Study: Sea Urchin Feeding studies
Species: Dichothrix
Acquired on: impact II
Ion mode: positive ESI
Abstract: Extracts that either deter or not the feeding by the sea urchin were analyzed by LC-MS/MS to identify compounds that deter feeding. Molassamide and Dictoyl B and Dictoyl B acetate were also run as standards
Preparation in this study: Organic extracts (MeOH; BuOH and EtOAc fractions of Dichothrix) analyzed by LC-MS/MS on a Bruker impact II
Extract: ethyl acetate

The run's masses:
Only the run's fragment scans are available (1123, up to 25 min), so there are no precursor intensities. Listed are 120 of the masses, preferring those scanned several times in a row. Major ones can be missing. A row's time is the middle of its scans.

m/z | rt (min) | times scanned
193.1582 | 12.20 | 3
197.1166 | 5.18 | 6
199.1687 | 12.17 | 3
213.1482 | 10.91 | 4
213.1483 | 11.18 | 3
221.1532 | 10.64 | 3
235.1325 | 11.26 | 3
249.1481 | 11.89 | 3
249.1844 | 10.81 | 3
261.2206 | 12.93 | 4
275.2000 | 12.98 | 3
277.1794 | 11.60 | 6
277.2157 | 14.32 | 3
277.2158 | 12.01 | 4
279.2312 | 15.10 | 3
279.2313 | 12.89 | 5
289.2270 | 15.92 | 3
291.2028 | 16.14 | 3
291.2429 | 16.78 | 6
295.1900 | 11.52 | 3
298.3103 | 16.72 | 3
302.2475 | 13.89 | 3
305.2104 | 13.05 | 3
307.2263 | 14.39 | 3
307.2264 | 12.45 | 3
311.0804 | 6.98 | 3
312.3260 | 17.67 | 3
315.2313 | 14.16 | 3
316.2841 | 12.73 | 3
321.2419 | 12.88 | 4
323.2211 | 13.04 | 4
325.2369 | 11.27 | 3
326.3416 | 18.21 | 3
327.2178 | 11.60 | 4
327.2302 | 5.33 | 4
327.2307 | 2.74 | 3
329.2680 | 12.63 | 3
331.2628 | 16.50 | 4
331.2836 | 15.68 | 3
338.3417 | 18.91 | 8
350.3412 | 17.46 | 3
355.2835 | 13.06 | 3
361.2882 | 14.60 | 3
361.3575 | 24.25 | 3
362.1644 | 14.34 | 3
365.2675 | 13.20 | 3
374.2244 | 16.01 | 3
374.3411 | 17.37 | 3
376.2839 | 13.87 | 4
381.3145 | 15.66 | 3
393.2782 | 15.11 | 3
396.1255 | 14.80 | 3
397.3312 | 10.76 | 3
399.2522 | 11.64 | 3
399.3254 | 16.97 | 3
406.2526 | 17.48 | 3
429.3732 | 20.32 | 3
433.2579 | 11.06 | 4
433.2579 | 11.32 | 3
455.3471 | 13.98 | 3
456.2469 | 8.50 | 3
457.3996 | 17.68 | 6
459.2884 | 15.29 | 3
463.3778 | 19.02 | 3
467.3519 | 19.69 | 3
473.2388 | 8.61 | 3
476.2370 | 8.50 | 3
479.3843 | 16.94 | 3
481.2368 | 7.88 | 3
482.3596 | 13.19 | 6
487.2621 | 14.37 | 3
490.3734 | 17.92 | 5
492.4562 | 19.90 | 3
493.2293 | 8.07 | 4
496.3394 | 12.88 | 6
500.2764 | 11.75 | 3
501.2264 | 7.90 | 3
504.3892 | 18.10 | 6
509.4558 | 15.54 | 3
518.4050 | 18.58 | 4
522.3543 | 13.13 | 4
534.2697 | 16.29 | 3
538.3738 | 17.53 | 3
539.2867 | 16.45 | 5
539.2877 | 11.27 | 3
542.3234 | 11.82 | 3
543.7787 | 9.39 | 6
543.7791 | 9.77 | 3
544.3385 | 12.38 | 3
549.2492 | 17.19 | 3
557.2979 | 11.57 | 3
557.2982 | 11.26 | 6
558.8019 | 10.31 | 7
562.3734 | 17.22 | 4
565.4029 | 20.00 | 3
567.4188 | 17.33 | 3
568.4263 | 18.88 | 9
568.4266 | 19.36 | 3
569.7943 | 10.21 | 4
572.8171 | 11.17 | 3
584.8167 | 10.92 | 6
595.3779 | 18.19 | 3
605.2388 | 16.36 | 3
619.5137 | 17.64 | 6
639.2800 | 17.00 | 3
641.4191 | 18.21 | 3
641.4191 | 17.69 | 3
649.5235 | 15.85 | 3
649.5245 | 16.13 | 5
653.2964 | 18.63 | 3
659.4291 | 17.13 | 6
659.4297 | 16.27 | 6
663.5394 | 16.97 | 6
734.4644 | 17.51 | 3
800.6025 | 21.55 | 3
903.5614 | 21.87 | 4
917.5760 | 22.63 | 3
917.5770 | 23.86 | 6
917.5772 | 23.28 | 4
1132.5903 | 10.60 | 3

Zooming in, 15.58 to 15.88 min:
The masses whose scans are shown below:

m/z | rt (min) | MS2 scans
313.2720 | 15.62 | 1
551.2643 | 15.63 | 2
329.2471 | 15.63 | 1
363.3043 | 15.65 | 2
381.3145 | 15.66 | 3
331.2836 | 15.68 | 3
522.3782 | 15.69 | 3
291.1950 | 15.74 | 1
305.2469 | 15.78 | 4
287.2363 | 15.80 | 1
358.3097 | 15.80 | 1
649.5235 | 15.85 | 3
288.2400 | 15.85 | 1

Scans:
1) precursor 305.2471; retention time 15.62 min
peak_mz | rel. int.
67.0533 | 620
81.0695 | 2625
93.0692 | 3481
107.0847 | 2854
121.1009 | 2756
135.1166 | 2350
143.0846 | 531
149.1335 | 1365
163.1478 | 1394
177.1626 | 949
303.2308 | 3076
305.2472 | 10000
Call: Composition C20H33O2+; not identified further. Confidence 1.00. Likely class: Fatty Acyls.
Fragment ions:
- 305.2472 = C20H33O2+ precursor
- 177.1626 = C13H21+
- 163.1478 = C12H19+
- 143.0846 = C11H11+
- 135.1166 = C10H15+
- 121.1009 = C9H13+
- 107.0847 = C8H11+
- 93.0692 = C7H9+
- 81.0695 = C6H9+
- 67.0533 = C5H7+

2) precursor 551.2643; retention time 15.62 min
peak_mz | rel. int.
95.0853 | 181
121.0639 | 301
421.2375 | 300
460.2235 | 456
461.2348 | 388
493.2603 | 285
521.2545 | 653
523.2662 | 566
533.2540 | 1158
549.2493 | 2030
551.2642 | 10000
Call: Candidate ion formulas, none certain: C33H35N4O4+ 0.35. Losses from the precursor: H2O to 533.2540, CH2O to 521.2545. By mass alone: 95.0853 C7H11+.

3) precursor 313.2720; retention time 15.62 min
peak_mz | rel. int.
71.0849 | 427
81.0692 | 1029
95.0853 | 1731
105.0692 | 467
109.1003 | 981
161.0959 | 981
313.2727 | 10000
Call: Likely formula C19H36O3 ([M+H]+, ion C19H37O3+). Confidence 0.70.
Fragment ions:
- 313.2727 = C19H37O3+ precursor
- 109.1003 = C8H13+
- 105.0692 = C8H9+
- 95.0853 = C7H11+
- 81.0692 = C6H9+
- 71.0849 = C5H11+

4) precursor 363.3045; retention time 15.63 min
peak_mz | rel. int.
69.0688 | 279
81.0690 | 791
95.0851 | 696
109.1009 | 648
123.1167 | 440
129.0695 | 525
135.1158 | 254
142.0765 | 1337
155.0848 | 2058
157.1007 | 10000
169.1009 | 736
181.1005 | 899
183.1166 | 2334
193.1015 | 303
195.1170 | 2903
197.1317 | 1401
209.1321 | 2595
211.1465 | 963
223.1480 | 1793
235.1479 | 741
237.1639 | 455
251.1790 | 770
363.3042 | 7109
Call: Composition C27H39+; not identified further. Confidence 0.99.
Fragment ions:
- 363.3042 = C27H39+ precursor
- 251.1790 = C19H23+
- 237.1639 = C18H21+
- 235.1479 = C18H19+
- 223.1480 = C17H19+
- 211.1465 = C16H19+
- 209.1321 = C16H17+
- 197.1317 = C15H17+
- 195.1170 = C15H15+
- 183.1166 = C14H15+
- 181.1005 = C14H13+
- 169.1009 = C13H13+
- 157.1007 = C12H13+
- 155.0848 = C12H11+
- 142.0765 = C11H10+•
- 129.0695 = C10H9+
- 123.1167 = C9H15+
- 109.1009 = C8H13+
- 95.0851 = C7H11+
- 81.0690 = C6H9+

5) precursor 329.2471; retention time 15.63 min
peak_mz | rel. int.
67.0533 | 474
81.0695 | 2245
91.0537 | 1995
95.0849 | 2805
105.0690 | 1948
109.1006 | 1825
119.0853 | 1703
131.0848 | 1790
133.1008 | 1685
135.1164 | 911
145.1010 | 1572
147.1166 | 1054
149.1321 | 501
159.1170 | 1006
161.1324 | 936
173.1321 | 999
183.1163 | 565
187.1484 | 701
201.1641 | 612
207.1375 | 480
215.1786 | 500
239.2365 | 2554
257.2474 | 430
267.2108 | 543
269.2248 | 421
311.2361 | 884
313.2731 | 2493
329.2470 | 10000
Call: Composition C22H33O2+; not identified further. Confidence 1.00.
Fragment ions:
- 329.2470 = C22H33O2+ precursor
- 311.2361 = C22H31O+ (loss of H2O)
- 269.2248 = C20H29+ (loss of C2H4O2)
- 267.2108 = C20H27+ (loss of C2H6O2)
- 215.1786 = C16H23+
- 207.1375 = C13H19O2+
- 201.1641 = C15H21+
- 187.1484 = C14H19+
- 183.1163 = C14H15+
- 173.1321 = C13H17+
- 161.1324 = C12H17+
- 159.1170 = C12H15+
- 149.1321 = C11H17+
- 147.1166 = C11H15+
- 145.1010 = C11H13+
- 135.1164 = C10H15+
- 133.1008 = C10H13+
- 131.0848 = C10H11+
- 119.0853 = C9H11+
- 109.1006 = C8H13+
- 105.0690 = C8H9+
- 95.0849 = C7H11+
- 91.0537 = C7H7+
- 81.0695 = C6H9+
- 67.0533 = C5H7+

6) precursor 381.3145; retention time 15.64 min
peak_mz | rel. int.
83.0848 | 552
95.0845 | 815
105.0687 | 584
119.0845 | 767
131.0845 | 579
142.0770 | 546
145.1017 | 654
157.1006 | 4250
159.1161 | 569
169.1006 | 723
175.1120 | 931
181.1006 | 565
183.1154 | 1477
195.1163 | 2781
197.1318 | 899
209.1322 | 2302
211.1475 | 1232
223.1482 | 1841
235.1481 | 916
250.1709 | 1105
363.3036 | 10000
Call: Composition C27H41O+; not identified further. Confidence 0.99.
Fragment ions:
- 363.3036 = C27H39+ (loss of H2O)
- 250.1709 = C19H22+•
- 223.1482 = C17H19+
- 211.1475 = C16H19+
- 209.1322 = C16H17+
- 197.1318 = C15H17+
- 195.1163 = C15H15+
- 183.1154 = C14H15+
- 181.1006 = C14H13+
- 175.1120 = C12H15O+
- 169.1006 = C13H13+
- 159.1161 = C12H15+
- 157.1006 = C12H13+
- 145.1017 = C11H13+
- 131.0845 = C10H11+
- 119.0845 = C9H11+
- 105.0687 = C8H9+
- 95.0845 = C7H11+
- 83.0848 = C6H11+

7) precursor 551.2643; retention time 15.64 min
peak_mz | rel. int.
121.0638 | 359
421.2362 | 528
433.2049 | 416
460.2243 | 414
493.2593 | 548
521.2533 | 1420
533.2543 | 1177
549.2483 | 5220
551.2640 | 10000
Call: Formula only (level 4): C27H44O8S, [M+Na]+.
Fragment ions:
- 551.2640 = C27H44NaO8S+ precursor
- 533.2543 = C27H42NaO7S+ (loss of H2O)
- 521.2533 = C26H42NaO7S+ (loss of CH2O)
- 433.2049 = C24H33O5S+
- 421.2362 = C22H38NaO4S+
- 121.0638 = C8H9O+

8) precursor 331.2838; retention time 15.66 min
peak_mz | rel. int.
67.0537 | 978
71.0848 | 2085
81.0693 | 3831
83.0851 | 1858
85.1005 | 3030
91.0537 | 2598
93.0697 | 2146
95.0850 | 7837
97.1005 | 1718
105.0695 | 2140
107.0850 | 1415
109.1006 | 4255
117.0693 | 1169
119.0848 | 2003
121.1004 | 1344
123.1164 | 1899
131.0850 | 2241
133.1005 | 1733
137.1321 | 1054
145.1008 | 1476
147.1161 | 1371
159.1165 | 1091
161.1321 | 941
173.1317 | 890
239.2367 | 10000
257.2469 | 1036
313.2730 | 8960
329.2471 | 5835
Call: C19H38O4, [M+H]+: MG 16:0 or an isomer (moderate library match). The spectrum does not separate it from Ceratodictyol. Compound class: monoacylglycerol.
Fragment ions:
- 313.2730 = C19H37O3+ (loss of H2O)
- 257.2469 = C16H33O2+ (loss of C3H6O2)
- 239.2367 = C16H31O+ (loss of C3H8O3)
- 137.1321 = C10H17+
- 123.1164 = C9H15+
- 109.1006 = C8H13+
- 97.1005 = C7H13+
- 95.0850 = C7H11+
- 85.1005 = C6H13+
- 83.0851 = C6H11+
- 81.0693 = C6H9+

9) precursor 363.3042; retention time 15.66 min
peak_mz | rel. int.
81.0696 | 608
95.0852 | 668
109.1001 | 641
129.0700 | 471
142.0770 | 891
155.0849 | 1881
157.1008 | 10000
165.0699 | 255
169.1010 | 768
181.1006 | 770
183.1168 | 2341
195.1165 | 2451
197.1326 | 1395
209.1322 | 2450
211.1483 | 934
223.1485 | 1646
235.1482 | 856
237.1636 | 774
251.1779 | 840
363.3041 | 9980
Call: Composition C27H39+; not identified further. Confidence 0.99.
Fragment ions:
- 363.3041 = C27H39+ precursor
- 251.1779 = C19H23+
- 237.1636 = C18H21+
- 235.1482 = C18H19+
- 223.1485 = C17H19+
- 211.1483 = C16H19+
- 209.1322 = C16H17+
- 197.1326 = C15H17+
- 195.1165 = C15H15+
- 183.1168 = C14H15+
- 181.1006 = C14H13+
- 169.1010 = C13H13+
- 157.1008 = C12H13+
- 155.0849 = C12H11+
- 129.0700 = C10H9+
- 109.1001 = C8H13+
- 95.0852 = C7H11+
- 81.0696 = C6H9+

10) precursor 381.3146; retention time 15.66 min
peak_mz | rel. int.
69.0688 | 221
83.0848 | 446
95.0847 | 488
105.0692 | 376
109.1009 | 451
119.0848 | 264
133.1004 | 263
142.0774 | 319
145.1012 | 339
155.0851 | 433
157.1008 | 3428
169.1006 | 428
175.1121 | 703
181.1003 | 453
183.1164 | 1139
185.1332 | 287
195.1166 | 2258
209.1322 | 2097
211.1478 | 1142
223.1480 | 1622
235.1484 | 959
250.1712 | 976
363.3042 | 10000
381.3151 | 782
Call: Composition C27H41O+; not identified further. Confidence 0.99.
Fragment ions:
- 381.3151 = C27H41O+ precursor
- 363.3042 = C27H39+ (loss of H2O)
- 223.1480 = C17H19+
- 211.1478 = C16H19+
- 209.1322 = C16H17+
- 195.1166 = C15H15+
- 183.1164 = C14H15+
- 181.1003 = C14H13+
- 175.1121 = C12H15O+
- 169.1006 = C13H13+
- 157.1008 = C12H13+
- 155.0851 = C12H11+
- 109.1009 = C8H13+
- 95.0847 = C7H11+
- 83.0848 = C6H11+

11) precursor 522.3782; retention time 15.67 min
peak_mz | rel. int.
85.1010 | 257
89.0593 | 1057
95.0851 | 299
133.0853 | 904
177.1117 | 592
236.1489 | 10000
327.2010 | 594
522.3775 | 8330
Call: Formula only (level 4): C30H51NO6, [M+H]+.
Fragment ions:
- 522.3775 = C30H52NO6+ precursor
- 236.1489 = C10H22NO5+

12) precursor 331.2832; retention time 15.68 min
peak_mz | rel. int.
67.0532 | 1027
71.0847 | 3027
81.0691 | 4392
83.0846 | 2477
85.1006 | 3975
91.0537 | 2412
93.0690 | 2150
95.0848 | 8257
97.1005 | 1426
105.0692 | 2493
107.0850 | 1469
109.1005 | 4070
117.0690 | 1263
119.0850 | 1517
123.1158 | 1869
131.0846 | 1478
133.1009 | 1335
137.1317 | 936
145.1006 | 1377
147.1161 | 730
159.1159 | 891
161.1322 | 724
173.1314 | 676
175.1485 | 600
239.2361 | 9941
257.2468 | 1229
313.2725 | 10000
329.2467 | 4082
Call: Level 3: C19H38O4 | [M+H]+ | MG 16:0 or isomer. Ambiguous: Ceratodictyol fits too.
Fragment ions:
- 313.2725 = C19H37O3+ (loss of H2O)
- 257.2468 = C16H33O2+ (loss of C3H6O2)
- 239.2361 = C16H31O+ (loss of C3H8O3)
- 137.1317 = C10H17+
- 123.1158 = C9H15+
- 109.1005 = C8H13+
- 97.1005 = C7H13+
- 95.0848 = C7H11+
- 85.1006 = C6H13+
- 83.0846 = C6H11+
- 81.0691 = C6H9+

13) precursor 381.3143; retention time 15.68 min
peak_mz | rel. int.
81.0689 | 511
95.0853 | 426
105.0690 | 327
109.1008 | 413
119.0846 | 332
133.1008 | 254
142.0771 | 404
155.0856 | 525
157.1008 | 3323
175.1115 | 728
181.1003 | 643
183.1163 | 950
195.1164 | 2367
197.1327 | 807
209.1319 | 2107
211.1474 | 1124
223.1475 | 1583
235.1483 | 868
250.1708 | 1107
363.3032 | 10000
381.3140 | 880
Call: Composition C27H41O+; not identified further. Confidence 0.99.
Fragment ions:
- 381.3140 = C27H41O+ precursor
- 363.3032 = C27H39+ (loss of H2O)
- 250.1708 = C19H22+•
- 223.1475 = C17H19+
- 211.1474 = C16H19+
- 209.1319 = C16H17+
- 197.1327 = C15H17+
- 195.1164 = C15H15+
- 183.1163 = C14H15+
- 181.1003 = C14H13+
- 175.1115 = C12H15O+
- 157.1008 = C12H13+
- 155.0856 = C12H11+
- 109.1008 = C8H13+
- 95.0853 = C7H11+
- 81.0689 = C6H9+

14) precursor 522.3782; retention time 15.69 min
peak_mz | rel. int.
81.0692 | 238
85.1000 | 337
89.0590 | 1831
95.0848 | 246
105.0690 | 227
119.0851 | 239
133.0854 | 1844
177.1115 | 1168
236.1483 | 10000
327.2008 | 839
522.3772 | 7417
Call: Formula C30H51NO6 ([M+H]+), rings plus double bonds: 6. No structure assigned.
Fragment ions:
- 522.3772 = C30H52NO6+ precursor
- 236.1483 = C10H22NO5+

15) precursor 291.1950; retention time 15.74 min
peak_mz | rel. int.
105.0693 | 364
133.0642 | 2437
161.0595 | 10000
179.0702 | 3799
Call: [M+H]+ of C18H26O3: Octinoxate, CCCCC(CC)COC(=O)C=Cc1ccc(OC)cc1. Confidence 0.99. Likely class: Cinnamic acids and derivatives.
Fragment ions:
- 179.0702 = C10H11O3+ from *OC(=O)C=Cc1ccc(OC)cc1
- 161.0595 = C10H9O2+ from *C(=O)C=Cc1ccc(OC)cc1
- 133.0642 = C9H9O+ from *C=Cc1ccc(OC)cc1
Structure candidates for C18H26O3 [M+H]+, most likely first:
- Octinoxate, CCCCC(CC)COC(=O)C=Cc1ccc(OC)cc1: 0.99
- something else: 0.01

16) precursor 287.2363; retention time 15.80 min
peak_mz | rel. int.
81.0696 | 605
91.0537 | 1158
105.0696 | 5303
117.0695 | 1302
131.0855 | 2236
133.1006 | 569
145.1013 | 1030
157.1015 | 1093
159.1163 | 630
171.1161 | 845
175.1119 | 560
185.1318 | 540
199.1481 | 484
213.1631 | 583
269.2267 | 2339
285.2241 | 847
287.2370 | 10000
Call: Composition C20H31O+; not identified further. Confidence 1.00.
Fragment ions:
- 287.2370 = C20H31O+ precursor
- 269.2267 = C20H29+ (loss of H2O)
- 213.1631 = C16H21+ (loss of C4H10O)
- 199.1481 = C15H19+ (loss of C5H12O)
- 185.1318 = C14H17+
- 175.1119 = C12H15O+
- 171.1161 = C13H15+
- 159.1163 = C12H15+
- 157.1015 = C12H13+
- 145.1013 = C11H13+
- 133.1006 = C10H13+
- 131.0855 = C10H11+
- 117.0695 = C9H9+
- 105.0696 = C8H9+
- 91.0537 = C7H7+
- 81.0696 = C6H9+

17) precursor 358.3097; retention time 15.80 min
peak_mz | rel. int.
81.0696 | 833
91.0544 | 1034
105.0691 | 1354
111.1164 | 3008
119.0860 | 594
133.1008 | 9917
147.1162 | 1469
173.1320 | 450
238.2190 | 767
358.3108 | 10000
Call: Composition C24H40NO+; not identified further. Confidence 0.95.
Fragment ions:
- 358.3108 = C24H40NO+ precursor
- 173.1320 = C13H17+
- 147.1162 = C11H15+
- 133.1008 = C10H13+
- 119.0860 = C9H11+
- 111.1164 = C8H15+
- 105.0691 = C8H9+
- 91.0544 = C7H7+
- 81.0696 = C6H9+

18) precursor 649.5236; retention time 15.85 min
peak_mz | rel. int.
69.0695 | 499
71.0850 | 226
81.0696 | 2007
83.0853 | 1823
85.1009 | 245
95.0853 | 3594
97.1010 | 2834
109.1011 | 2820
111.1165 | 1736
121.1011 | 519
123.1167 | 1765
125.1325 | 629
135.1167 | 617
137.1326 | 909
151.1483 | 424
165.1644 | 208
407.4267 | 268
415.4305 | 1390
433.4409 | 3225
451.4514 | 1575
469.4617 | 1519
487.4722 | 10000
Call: [M+H]+ of C36H72O9; a weak lead is 1-(O-glucopyranosyl)-(1,3R,27S,29R)-triacontanetetrol, CC(O)CC(O)CCCCCCCCCCCCCCCCCCCCCCCC(O)CCOC1OC(CO)C(O)C(O)C1O or something close to it. Confidence 0.52. Likely class: Fatty Acyls.
Fragment ions:
- 487.4722 = C30H63O4+
- 469.4617 = C30H61O3+
- 451.4514 = C30H59O2+
- 151.1483 = C11H19+
- 137.1326 = C10H17+
- 135.1167 = C10H15+
- 125.1325 = C9H17+
- 123.1167 = C9H15+
- 121.1011 = C9H13+
- 111.1165 = C8H15+
- 109.1011 = C8H13+
- 97.1010 = C7H13+
- 95.0853 = C7H11+
- 83.0853 = C6H11+
- 81.0696 = C6H9+
- 69.0695 = C5H9+
Structure candidates for C36H72O9 [M+H]+, most likely first:
- 1-(O-glucopyranosyl)-(1,3R,27S,29R)-triacontanetetrol, CC(O)CC(O)CCCCCCCCCCCCCCCCCCCCCCCC(O)CCOC1OC(CO)C(O)C(O)C1O: 0.49
- something else: 0.51

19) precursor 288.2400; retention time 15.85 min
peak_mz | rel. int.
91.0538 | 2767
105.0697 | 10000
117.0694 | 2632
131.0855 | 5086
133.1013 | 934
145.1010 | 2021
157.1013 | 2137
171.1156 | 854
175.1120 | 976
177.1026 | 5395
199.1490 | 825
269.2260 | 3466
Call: Tentatively the lipid FA 20:4 (C20H32O2, [M+H-H2O]+). The selected precursor is its M+1 isotope peak. Confidence 0.52.

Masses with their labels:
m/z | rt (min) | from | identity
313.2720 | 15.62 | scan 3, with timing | probably [M+H-H2O]+ of the molecule that gives 331.2836 (tentatively MG 16:0 or an isomer)
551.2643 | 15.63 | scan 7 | probably C27H44O8S [M+Na]+
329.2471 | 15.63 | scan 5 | C22H33O2+
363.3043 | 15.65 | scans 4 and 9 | C27H39+
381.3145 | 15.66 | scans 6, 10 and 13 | C27H41O+
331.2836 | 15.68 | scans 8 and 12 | tentatively MG 16:0 or an isomer, C19H38O4 [M+H]+
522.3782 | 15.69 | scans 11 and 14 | probably C30H51NO6 [M+H]+
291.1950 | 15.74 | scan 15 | Octinoxate, C18H26O3 [M+H]+, usually a lab contaminant
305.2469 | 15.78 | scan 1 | C20H33O2+
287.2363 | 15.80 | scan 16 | C20H31O+
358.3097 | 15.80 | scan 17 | C24H40NO+
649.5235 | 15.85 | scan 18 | tentatively 1-(O-glucopyranosyl)-(1,3R,27S,29R)-triacontanetetrol or an isomer, C36H72O9 [M+H]+
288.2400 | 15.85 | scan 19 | perhaps an isotope peak of C20H31O+

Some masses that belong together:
- At 15.68 min, 2 masses probably come from one molecule, tentatively MG 16:0 or an isomer (C19H38O4): 331.2836 [M+H]+ and 313.2720 [M+H-H2O]+.